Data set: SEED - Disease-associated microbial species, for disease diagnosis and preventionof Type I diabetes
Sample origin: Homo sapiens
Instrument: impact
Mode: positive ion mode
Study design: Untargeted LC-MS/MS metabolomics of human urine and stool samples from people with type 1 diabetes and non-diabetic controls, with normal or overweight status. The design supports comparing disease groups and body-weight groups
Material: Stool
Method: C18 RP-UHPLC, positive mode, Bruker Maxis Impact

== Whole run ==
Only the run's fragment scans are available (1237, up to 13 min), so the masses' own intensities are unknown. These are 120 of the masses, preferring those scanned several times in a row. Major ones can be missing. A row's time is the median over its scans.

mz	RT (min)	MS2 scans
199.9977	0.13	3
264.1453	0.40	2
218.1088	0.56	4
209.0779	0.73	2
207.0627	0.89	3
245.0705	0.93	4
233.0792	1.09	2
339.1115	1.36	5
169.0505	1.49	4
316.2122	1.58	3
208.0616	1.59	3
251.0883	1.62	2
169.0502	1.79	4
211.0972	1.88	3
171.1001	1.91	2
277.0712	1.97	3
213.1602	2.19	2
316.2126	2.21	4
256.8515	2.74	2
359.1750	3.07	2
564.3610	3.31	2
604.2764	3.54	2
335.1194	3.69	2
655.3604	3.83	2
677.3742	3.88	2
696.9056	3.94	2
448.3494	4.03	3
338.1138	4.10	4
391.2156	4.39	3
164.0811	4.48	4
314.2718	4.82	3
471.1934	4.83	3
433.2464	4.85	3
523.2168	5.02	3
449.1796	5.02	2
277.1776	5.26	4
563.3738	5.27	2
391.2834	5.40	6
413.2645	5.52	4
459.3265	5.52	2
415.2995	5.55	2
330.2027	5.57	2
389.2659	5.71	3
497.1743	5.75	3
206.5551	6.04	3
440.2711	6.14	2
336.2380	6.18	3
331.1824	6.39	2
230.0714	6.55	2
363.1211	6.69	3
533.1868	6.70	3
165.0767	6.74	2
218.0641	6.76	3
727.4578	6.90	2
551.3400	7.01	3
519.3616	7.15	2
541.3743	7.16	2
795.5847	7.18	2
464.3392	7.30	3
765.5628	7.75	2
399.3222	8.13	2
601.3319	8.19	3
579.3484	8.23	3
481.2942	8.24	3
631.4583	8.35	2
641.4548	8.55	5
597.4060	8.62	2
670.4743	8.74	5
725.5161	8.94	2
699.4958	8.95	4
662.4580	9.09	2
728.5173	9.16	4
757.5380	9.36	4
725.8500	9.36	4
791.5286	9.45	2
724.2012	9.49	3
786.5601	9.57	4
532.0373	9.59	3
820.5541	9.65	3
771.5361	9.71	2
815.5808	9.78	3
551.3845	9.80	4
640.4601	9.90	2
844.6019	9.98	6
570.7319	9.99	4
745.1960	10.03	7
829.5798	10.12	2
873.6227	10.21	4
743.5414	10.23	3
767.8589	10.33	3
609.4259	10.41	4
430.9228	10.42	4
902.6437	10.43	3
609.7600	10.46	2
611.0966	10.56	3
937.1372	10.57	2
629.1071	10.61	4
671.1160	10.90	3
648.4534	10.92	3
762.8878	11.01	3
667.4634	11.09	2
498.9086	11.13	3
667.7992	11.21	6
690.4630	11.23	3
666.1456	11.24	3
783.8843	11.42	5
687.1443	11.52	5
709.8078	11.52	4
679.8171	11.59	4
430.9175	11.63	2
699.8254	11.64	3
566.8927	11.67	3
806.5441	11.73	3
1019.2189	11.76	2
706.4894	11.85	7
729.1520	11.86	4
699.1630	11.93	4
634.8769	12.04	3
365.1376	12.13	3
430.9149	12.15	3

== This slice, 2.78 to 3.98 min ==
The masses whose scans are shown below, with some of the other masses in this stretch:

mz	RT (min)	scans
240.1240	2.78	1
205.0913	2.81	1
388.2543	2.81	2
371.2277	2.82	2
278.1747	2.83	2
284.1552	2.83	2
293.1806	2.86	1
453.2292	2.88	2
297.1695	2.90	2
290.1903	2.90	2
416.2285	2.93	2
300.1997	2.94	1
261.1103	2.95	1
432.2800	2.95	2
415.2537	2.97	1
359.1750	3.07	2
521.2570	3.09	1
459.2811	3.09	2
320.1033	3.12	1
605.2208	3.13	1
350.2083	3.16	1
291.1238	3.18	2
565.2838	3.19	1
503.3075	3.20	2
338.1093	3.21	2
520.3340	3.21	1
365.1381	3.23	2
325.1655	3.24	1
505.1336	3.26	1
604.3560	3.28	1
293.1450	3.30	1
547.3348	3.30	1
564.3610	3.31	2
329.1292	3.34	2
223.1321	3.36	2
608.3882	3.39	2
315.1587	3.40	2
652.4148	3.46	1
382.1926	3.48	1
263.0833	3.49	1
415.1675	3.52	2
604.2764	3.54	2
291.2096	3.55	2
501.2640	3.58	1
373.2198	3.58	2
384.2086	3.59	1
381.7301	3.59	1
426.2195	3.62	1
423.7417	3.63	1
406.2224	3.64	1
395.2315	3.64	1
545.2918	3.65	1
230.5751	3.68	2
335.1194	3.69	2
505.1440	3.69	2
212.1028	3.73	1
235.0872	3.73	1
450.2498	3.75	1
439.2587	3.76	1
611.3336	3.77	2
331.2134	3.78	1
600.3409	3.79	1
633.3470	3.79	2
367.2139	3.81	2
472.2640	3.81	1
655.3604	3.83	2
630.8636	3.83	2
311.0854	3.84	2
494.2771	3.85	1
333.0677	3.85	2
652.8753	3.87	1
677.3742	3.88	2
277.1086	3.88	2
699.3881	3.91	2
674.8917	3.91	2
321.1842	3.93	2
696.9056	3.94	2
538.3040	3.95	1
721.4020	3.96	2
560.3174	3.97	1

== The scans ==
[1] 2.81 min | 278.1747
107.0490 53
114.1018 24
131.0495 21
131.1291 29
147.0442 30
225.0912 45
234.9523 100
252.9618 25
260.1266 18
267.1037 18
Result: Fragments with one fitting formula: 131.1291 C5H15N4+. Formula: undetermined. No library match.

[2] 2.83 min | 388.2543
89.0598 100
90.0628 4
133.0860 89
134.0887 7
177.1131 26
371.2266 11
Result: Likely Octaethylene glycol, OCCOCCOCCOCCOCCOCCOCCOCCO (C16H34O9, [M+NH4]+). (p = 0.88). Class: Organooxygen compounds.
Fragment ions: 371.2266 = C16H35O9+ loss of NH3; 177.1131 = C8H17O4+ (piece *CCOCCOCCOCCO); 133.0860 = C6H13O3+ (piece *CCOCCOCCO); 89.0598 = C4H9O2+ (piece *CCOCCO)
Candidates for C16H34O9 [M+NH4]+, with the chance of each: Octaethylene glycol, OCCOCCOCCOCCOCCOCCOCCOCCO: 0.88; not listed: 0.12

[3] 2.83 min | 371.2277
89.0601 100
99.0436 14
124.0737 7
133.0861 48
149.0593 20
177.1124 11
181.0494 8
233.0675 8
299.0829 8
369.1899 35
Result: Elutes with scan 2, and together they fit one molecule, C16H34O9, as [M+NH4]+ there and [M+H]+ here. Tentatively Octaethylene glycol, OCCOCCOCCOCCOCCOCCOCCOCCO (C16H34O9, [M+H]+). This scan alone may not settle the call. (p = 0.64).
Fragment ions: 181.0494 = C9H9O4+; 177.1124 = C8H17O4+; 149.0593 = C9H9O2+; 133.0861 = C6H13O3+; 99.0436 = C5H7O2+; 89.0601 = C4H9O2+
Candidates for C16H34O9 [M+H]+, with the chance of each: Octaethylene glycol, OCCOCCOCCOCCOCCOCCOCCOCCO: 0.64; not listed: 0.36

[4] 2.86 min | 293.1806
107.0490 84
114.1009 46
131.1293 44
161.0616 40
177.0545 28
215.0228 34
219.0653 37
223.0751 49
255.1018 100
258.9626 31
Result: Precursor loses C6H10O5 to 131.1293. Fragments with one fitting formula: 131.1293 C5H15N4+, 114.1009 C5H12N3+. Formula: undetermined. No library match.

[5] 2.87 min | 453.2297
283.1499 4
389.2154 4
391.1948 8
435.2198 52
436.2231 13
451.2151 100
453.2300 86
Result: Precursor loses H2O to 435.2198. Candidate ion formulas, none certain: C25H30FN4O3+ 0.21. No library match.

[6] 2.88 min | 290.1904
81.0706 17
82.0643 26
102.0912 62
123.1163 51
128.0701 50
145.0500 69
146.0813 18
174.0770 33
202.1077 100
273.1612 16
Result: Fragments with one fitting formula: 81.0706 C6H9+. Formula: undetermined. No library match.

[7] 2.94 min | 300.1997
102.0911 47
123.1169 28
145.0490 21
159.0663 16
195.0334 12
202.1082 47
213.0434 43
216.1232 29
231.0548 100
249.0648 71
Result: Best ion formula, uncertain: C12H30NO7+. The call may need more than this one scan. Much of the strong signal is not assigned to this ion.

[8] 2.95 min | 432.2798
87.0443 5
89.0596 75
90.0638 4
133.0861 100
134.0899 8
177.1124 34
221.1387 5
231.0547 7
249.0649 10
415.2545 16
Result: Likely Nonaethylene glycol, OCCOCCOCCOCCOCCOCCOCCOCCOCCO (C18H38O10, [M+NH4]+). (p = 0.85). Class: Organooxygen compounds.
Fragment ions: 415.2545 = C18H39O10+ loss of NH3; 221.1387 = C10H21O5+ (piece *CCOCCOCCOCCOCCO); 177.1124 = C8H17O4+ (piece *CCOCCOCCOCCO); 133.0861 = C6H13O3+ (piece *CCOCCOCCO); 89.0596 = C4H9O2+ (piece *CCOCCO); 87.0443 = C4H7O2+
Candidates for C18H38O10 [M+NH4]+, with the chance of each: Nonaethylene glycol, OCCOCCOCCOCCOCCOCCOCCOCCOCCO: 0.85; not listed: 0.15

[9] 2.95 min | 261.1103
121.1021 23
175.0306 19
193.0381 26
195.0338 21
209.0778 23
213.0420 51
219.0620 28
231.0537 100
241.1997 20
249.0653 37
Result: Precursor loses C3H6 to 219.0620. Fragments with one fitting formula: 121.1021 C9H13+. Formula: undetermined. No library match.

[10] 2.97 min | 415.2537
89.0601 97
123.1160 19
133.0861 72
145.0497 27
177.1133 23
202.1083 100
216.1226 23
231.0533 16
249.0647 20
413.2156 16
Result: Elutes with scan 8, and together they fit one molecule, C18H38O10, as [M+NH4]+ there and [M+H]+ here. That would make the ion C18H39O10+.
Fragment ions: 177.1133 = C8H17O4+; 145.0497 = C6H9O4+; 133.0861 = C6H13O3+; 123.1160 = C9H15+; 89.0601 = C4H9O2+

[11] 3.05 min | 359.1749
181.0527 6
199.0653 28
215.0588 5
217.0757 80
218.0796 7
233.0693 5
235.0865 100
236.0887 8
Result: Candidate ion formulas, none certain: C15H27N4O4S+ 0.08. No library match.

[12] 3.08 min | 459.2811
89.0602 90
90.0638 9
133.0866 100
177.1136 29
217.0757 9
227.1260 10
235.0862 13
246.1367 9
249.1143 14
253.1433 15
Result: Likely decaethylene glycol, OCCOCCOCCOCCOCCOCCOCCOCCOCCOCCO (C20H42O11, [M+H]+). (p = 0.82). Class: Organooxygen compounds.
Fragment ions: 249.1143 = C14H17O4+; 227.1260 = C12H19O4+; 177.1136 = C8H17O4+ (piece *CCOCCOCCOCCO); 133.0866 = C6H13O3+ (piece *CCOCCOCCO); 89.0602 = C4H9O2+ (piece *CCOCCO)
Candidates for C20H42O11 [M+H]+, with the chance of each: decaethylene glycol, OCCOCCOCCOCCOCCOCCOCCOCCOCCOCCO: 0.82; not listed: 0.18

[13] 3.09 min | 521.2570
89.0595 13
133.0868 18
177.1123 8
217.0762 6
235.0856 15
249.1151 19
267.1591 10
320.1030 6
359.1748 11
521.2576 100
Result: C22H42NaO12+; most likely C22H42O12 as [M+Na]+. No structure assigned. This ion alone may not settle the call. (p = 0.83).
Fragment ions: 521.2576 = C22H42NaO12+ (precursor); 249.1151 = C14H17O4+; 177.1123 = C8H17O4+; 133.0868 = C6H13O3+; 89.0595 = C4H9O2+

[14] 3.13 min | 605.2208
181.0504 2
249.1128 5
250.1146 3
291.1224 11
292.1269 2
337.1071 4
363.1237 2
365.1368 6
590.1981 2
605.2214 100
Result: Tentatively Lyoniresinol 9'-glucoside, COc1cc(C2c3c(cc(OC)c(O)c3OC)CC(CO)C2COC2OC(CO)C(O)C(O)C2O)cc(OC)c1O or a related isomer (C28H38O13, [M+Na]+). (p = 0.67). Class: Lignan glycosides.
Fragment ions: 605.2214 = C28H38NaO13+ (precursor); 365.1368 = C20H22NaO5+; 181.0504 = C9H9O4+

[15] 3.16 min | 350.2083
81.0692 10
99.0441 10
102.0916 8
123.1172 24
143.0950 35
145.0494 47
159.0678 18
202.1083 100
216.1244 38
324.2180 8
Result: Candidate ion formulas, none certain: C16H33NO5P+ 0.28; C18H28N3O4+ 0.16. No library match.

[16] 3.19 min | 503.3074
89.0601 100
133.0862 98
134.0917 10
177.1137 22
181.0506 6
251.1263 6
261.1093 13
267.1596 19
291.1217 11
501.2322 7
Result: Level 3: C22H46O12 | [M+H]+ | undecaethylene glycol or isomer | OCCOCCOCCOCCOCCOCCOCCOCCOCCOCCOCCO. (Organooxygen compounds).
Fragment ions: 177.1137 = C8H17O4+; 133.0862 = C6H13O3+; 89.0601 = C4H9O2+

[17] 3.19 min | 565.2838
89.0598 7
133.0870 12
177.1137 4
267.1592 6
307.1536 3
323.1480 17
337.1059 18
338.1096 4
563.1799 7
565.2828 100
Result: Composition C24H46NaO13+; not identified further. This ion alone may not settle the call.

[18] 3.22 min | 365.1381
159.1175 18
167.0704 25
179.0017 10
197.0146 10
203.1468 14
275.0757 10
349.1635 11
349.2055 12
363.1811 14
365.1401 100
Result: Best ion formula, uncertain: C20H22NaO5+. This scan alone may not settle the call.

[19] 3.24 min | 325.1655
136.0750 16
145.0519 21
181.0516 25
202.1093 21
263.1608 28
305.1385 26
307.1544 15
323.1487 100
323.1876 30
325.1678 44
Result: Best ion formula, uncertain: C15H26NaO6+. This ion alone may not settle the call.

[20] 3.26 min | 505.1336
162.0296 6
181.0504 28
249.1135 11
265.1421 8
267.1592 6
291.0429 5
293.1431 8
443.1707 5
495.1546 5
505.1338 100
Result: Best ion formula, uncertain: C22H26NaO12+. This scan alone may not settle the call. (p = 0.71).
Fragment ions: 505.1338 = C22H26NaO12+ (precursor); 249.1135 = C14H17O4+; 181.0504 = C9H9O4+
Candidates for C22H26O12 [M+Na]+, with the chance of each: 4-Hydroxy-2-methoxyphenol 1-O-(6-O-syringoyl)glucoside, COc1cc(O)ccc1OC1OC(COC(=O)c2cc(OC)c(O)c(OC)c2)C(O)C(O)C1O: 0.07; COc1cc(OC2OC(COC(=O)c3cc(OC)c(O)c(OC)c3)C(O)C(O)C2O)ccc1O: 0.06; not listed: 0.87

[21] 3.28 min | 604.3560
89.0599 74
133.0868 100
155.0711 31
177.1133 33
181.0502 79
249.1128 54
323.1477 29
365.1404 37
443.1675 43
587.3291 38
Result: C26H54NO14+; most likely C26H50O14 as [M+NH4]+. No structure assigned. This scan alone may not settle the call. (p = 0.86).
Fragment ions: 587.3291 = C26H51O14+ loss of NH3; 323.1477 = C17H23O6+; 249.1128 = C14H17O4+; 181.0502 = C9H9O4+; 177.1133 = C8H17O4+; 155.0711 = C8H11O3+; 133.0868 = C6H13O3+; 89.0599 = C4H9O2+

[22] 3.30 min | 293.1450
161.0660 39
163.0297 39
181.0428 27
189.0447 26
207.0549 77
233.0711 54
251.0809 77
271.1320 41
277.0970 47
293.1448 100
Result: Reads as calcium adduct ion (CaC15H25O3+). (p = 0.55)

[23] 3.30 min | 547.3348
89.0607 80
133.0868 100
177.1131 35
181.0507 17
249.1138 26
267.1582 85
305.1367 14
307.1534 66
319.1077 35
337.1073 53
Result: Likely dodecaethylene glycol, OCCOCCOCCOCCOCCOCCOCCOCCOCCOCCOCCOCCO (C24H50O13, [M+H]+). (p = 0.76). Class: Organooxygen compounds. This scan alone may not settle the call.
Fragment ions: 267.1582 = C15H23O4+; 249.1138 = C14H17O4+; 181.0507 = C9H9O4+; 177.1131 = C8H17O4+ (piece *CCOCCOCCOCCO); 133.0868 = C6H13O3+ (piece *CCOCCOCCO); 89.0607 = C4H9O2+ (piece *CCOCCO)
Candidates for C24H50O13 [M+H]+, with the chance of each: dodecaethylene glycol, OCCOCCOCCOCCOCCOCCOCCOCCOCCOCCOCCOCCO: 0.76; OCCOCCOCCOCCOCCOCCCCOCCOCCOCCOCCOCCOO: 0.07; not listed: 0.17

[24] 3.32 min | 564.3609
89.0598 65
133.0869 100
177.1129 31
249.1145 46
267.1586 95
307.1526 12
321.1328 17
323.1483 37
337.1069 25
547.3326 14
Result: Elutes with scan 23, and the two masses fit one molecule, C24H50O13, as [M+H]+ there and [M+NH4]+ here. Likely dodecaethylene glycol, OCCOCCOCCOCCOCCOCCOCCOCCOCCOCCOCCOCCO (C24H50O13, [M+NH4]+). (p = 0.73). Class: Organooxygen compounds.
Fragment ions: 547.3326 = C24H51O13+ loss of NH3; 307.1526 = C17H23O5+; 267.1586 = C15H23O4+; 249.1145 = C14H17O4+; 177.1129 = C8H17O4+ (piece *CCOCCOCCOCCO); 133.0869 = C6H13O3+ (piece *CCOCCOCCO); 89.0598 = C4H9O2+ (piece *CCOCCO)
Candidates for C24H50O13 [M+NH4]+, with the chance of each: dodecaethylene glycol, OCCOCCOCCOCCOCCOCCOCCOCCOCCOCCOCCOCCO: 0.73; not listed: 0.27

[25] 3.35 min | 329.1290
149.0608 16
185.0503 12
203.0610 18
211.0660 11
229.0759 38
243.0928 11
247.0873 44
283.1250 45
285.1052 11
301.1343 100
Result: Precursor loses CO to 301.1343, CH2O2 to 283.1250. Candidate ion formulas, none certain: C18H18FN2O3+ 0.70; C13H21N4O4S+ 0.15. Top candidate: [M+H]+ of C18H17FN2O3. If C18H18FN2O3+: peaks explained: 301.1343 C17H18FN2O2+, 285.1052 C16H14FN2O2+, 283.1250 C17H16FN2O+, 211.0660 C13H8FN2+, 203.0610 C11H8FN2O+, 185.0503 C11H6FN2+. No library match.

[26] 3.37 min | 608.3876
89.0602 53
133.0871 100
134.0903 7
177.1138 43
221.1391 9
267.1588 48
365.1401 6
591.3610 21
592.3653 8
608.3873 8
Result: [M+NH4]+ of C26H54O14. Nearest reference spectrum HO-PEG13-OH, OCCOCCOCCOCCOCCOCCOCCOCCOCCOCCOCCOCCOCCO; the fit is partial, so an isomer is as likely.
Fragment ions: 608.3873 = C26H58NO14+ (precursor); 221.1391 = C10H21O5+; 177.1138 = C8H17O4+; 133.0871 = C6H13O3+; 89.0602 = C4H9O2+

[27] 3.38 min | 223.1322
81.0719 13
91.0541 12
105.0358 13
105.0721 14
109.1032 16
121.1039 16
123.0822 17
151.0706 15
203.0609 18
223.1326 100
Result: Best ion formula, uncertain: C13H19O3+.

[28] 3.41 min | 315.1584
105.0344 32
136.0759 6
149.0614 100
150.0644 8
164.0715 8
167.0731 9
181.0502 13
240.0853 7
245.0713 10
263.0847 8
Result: C19H23O4+; most likely C19H22O4 as [M+H]+. No structure assigned. This scan alone may not settle the call. (p = 0.79).
Fragment ions: 181.0502 = C9H9O4+; 149.0614 = C9H9O2+; 105.0344 = C7H5O+
Candidates for C19H22O4 [M+H]+, with the chance of each: 2-(4-butoxyphenoxy)ethyl benzoate, CCCCOc1ccc(OCCOC(=O)c2ccccc2)cc1: 0.10; 2-[2-(1-phenylethoxy)ethoxy]ethyl benzoate, CC(OCCOCCOC(=O)c1ccccc1)c1ccccc1: 0.05; 2-[1-(4-ethylphenoxy)ethoxy]ethyl benzoate, CCc1ccc(OC(C)OCCOC(=O)c2ccccc2)cc1: 0.03; not listed: 0.82

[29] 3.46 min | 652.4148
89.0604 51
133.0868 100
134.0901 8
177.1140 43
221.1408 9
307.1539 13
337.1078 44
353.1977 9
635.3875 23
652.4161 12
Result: Tentatively HO-PEG14-OH, OCCOCCOCCOCCOCCOCCOCCOCCOCCOCCOCCOCCOCCOCCO (C28H58O15, [M+NH4]+). (p = 0.59). Class: Organooxygen compounds.
Fragment ions: 652.4161 = C28H62NO15+ (precursor); 635.3875 = C28H59O15+ loss of NH3; 353.1977 = C19H29O6+; 307.1539 = C17H23O5+; 177.1140 = C8H17O4+; 133.0868 = C6H13O3+; 89.0604 = C4H9O2+
Candidates for C28H58O15 [M+NH4]+, with the chance of each: HO-PEG14-OH, OCCOCCOCCOCCOCCOCCOCCOCCOCCOCCOCCOCCOCCOCCO: 0.59; not listed: 0.41

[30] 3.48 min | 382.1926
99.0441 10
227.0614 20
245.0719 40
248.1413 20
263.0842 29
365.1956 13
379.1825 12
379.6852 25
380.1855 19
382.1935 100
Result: Formula: undetermined. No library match.

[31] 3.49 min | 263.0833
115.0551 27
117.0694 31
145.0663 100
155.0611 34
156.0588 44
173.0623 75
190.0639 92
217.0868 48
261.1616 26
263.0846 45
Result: Candidate ion formulas, none certain: C13H12FN2O3+ 0.55. Top candidate: [M+H]+ of C13H11FN2O3. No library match.

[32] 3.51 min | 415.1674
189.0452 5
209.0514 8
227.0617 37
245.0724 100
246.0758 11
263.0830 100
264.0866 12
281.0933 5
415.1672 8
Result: Candidate ion formulas, none certain: C22H27N2O4S+ 0.23. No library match.

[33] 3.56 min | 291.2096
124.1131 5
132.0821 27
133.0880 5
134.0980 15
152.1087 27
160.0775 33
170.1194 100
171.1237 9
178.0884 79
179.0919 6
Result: Best ion formula, uncertain: C17H27N2O2+. This scan alone may not settle the call. (p = 0.64).
Fragment ions: 178.0884 = C10H12NO2+; 170.1194 = C9H16NO2+; 160.0775 = C10H10NO+; 152.1087 = C9H14NO+; 134.0980 = C9H12N+; 132.0821 = C9H10N+; 124.1131 = C8H14N+

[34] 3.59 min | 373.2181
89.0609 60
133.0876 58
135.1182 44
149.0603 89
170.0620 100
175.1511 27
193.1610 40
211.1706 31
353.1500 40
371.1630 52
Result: Composition C19H33O7+; not identified further. (p = 0.97). Class: Fatty Acyls. This scan alone may not settle the call.
Fragment ions: 211.1706 = C13H23O2+; 193.1610 = C13H21O+; 149.0603 = C9H9O2+; 135.1182 = C10H15+; 133.0876 = C6H13O3+; 89.0609 = C4H9O2+

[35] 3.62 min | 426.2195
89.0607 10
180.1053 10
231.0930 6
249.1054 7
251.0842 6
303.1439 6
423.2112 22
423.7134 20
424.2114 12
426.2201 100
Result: Fragments with one fitting formula: 89.0607 C4H9O2+. Possible markers: 89.0607 (polyethylene glycol unit). Formula: undetermined. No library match.

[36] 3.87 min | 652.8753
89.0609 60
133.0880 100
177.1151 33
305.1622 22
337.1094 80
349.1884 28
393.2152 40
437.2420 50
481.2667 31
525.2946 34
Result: Fragments with one fitting formula: 89.0609 C4H9O2+. Possible markers: 89.0609 (polyethylene glycol unit). Formula: undetermined. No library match.

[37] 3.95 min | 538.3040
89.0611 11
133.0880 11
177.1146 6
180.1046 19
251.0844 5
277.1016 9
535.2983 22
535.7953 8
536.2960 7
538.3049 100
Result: Fragments with one fitting formula: 89.0611 C4H9O2+. Possible markers: 89.0611 (polyethylene glycol unit). Formula: undetermined. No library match.

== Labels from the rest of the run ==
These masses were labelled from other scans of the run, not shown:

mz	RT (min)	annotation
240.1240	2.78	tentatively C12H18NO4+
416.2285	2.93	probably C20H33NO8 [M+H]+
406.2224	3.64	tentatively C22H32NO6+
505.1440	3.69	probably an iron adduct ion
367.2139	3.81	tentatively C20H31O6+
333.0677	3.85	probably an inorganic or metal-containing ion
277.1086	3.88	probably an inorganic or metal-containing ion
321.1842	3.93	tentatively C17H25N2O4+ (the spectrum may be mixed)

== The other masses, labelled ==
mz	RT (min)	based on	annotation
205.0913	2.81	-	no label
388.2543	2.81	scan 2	likely Octaethylene glycol, C16H34O9 [M+NH4]+, usually a lab contaminant
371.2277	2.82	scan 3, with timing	probably [M+H]+ of the molecule that gives 388.2543 (likely Octaethylene glycol), usually a lab contaminant
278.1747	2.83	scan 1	no label
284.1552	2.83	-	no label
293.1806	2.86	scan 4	no label
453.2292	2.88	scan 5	no label
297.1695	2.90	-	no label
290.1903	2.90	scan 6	no label
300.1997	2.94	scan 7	tentatively C12H30NO7+ (the spectrum may be mixed)
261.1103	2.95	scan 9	no label
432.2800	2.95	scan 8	likely Nonaethylene glycol, C18H38O10 [M+NH4]+, usually a lab contaminant
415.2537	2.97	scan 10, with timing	probably [M+H]+ of the molecule that gives 432.2800 (likely Nonaethylene glycol), usually a lab contaminant
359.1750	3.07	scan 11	no label
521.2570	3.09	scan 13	probably C22H42O12 [M+Na]+
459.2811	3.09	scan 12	likely decaethylene glycol, C20H42O11 [M+H]+, usually a lab contaminant
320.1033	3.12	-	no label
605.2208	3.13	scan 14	tentatively Lyoniresinol 9'-glucoside or an isomer, C28H38O13 [M+Na]+
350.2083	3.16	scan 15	no label
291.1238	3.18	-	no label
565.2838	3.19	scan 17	probably C24H46NaO13+
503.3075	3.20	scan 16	tentatively undecaethylene glycol or an isomer, C22H46O12 [M+H]+, usually a lab contaminant
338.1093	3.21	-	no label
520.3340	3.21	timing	probably [M+NH4]+ of the molecule that gives 503.3075 (tentatively undecaethylene glycol or an isomer), usually a lab contaminant
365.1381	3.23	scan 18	tentatively C20H22NaO5+
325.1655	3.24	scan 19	tentatively C15H26NaO6+
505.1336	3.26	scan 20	tentatively C22H26NaO12+
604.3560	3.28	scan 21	probably C26H50O14 [M+NH4]+
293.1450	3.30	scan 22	probably a calcium adduct ion
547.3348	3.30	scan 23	likely dodecaethylene glycol, C24H50O13 [M+H]+, usually a lab contaminant
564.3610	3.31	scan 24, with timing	probably [M+NH4]+ of the molecule that gives 547.3348 (likely dodecaethylene glycol), usually a lab contaminant
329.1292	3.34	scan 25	no label
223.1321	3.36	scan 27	tentatively C13H19O3+
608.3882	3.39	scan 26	tentatively HO-PEG13-OH or an isomer, C26H54O14 [M+NH4]+, usually a lab contaminant
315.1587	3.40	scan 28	probably C19H22O4 [M+H]+
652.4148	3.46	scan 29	tentatively HO-PEG14-OH, C28H58O15 [M+NH4]+, usually a lab contaminant
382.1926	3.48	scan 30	no label
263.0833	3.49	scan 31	no label
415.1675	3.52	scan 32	no label
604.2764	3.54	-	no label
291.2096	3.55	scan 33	tentatively C17H27N2O2+
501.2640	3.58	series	likely a PEG-type polymer or detergent, in a series 44.026 Da apart in neutral mass
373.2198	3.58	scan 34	probably C19H33O7+
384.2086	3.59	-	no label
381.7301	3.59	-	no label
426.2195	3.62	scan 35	no label
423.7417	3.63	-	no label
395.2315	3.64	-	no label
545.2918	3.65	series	likely a PEG-type polymer or detergent, in a series 44.026 Da apart in neutral mass
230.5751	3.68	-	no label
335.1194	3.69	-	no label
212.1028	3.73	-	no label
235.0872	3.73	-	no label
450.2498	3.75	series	likely a PEG-type polymer or detergent, in a series 44.026 Da apart in neutral mass
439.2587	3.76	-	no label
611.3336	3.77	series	likely a PEG-type polymer or detergent, in a series 44.026 Da apart in neutral mass
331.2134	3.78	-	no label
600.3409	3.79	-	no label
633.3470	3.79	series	likely a PEG-type polymer or detergent, in a series 44.026 Da apart in neutral mass
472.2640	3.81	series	likely a PEG-type polymer or detergent, in a series 44.026 Da apart in neutral mass
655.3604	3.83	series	likely a PEG-type polymer or detergent, in a series 44.026 Da apart in neutral mass
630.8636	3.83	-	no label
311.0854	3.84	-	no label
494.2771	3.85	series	likely a PEG-type polymer or detergent, in a series 44.026 Da apart in neutral mass
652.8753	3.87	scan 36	no label
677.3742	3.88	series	likely a PEG-type polymer or detergent, in a series 44.026 Da apart in neutral mass
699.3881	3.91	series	likely a PEG-type polymer or detergent, in a series 44.026 Da apart in neutral mass
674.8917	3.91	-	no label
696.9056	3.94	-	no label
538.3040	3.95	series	likely a PEG-type polymer or detergent, in a series 44.026 Da apart in neutral mass
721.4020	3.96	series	likely a PEG-type polymer or detergent, in a series 44.026 Da apart in neutral mass
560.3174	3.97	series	likely a PEG-type polymer or detergent, in a series 44.026 Da apart in neutral mass

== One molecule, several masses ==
- At 2.81 min, 2 masses probably come from one molecule, likely Octaethylene glycol (C16H34O9), usually a lab contaminant: 388.2543 [M+NH4]+ and 371.2277 [M+H]+.
- At 2.95 min, 2 masses probably come from one molecule, likely Nonaethylene glycol (C18H38O10), usually a lab contaminant: 432.2800 [M+NH4]+ and 415.2537 [M+H]+.
- At 3.20 min, 2 masses probably come from one molecule, tentatively undecaethylene glycol or an isomer (C22H46O12), usually a lab contaminant: 503.3075 [M+H]+ and 520.3340 [M+NH4]+.
- At 3.30 min, 2 masses probably come from one molecule, likely dodecaethylene glycol (C24H50O13), usually a lab contaminant: 547.3348 [M+H]+ and 564.3610 [M+NH4]+.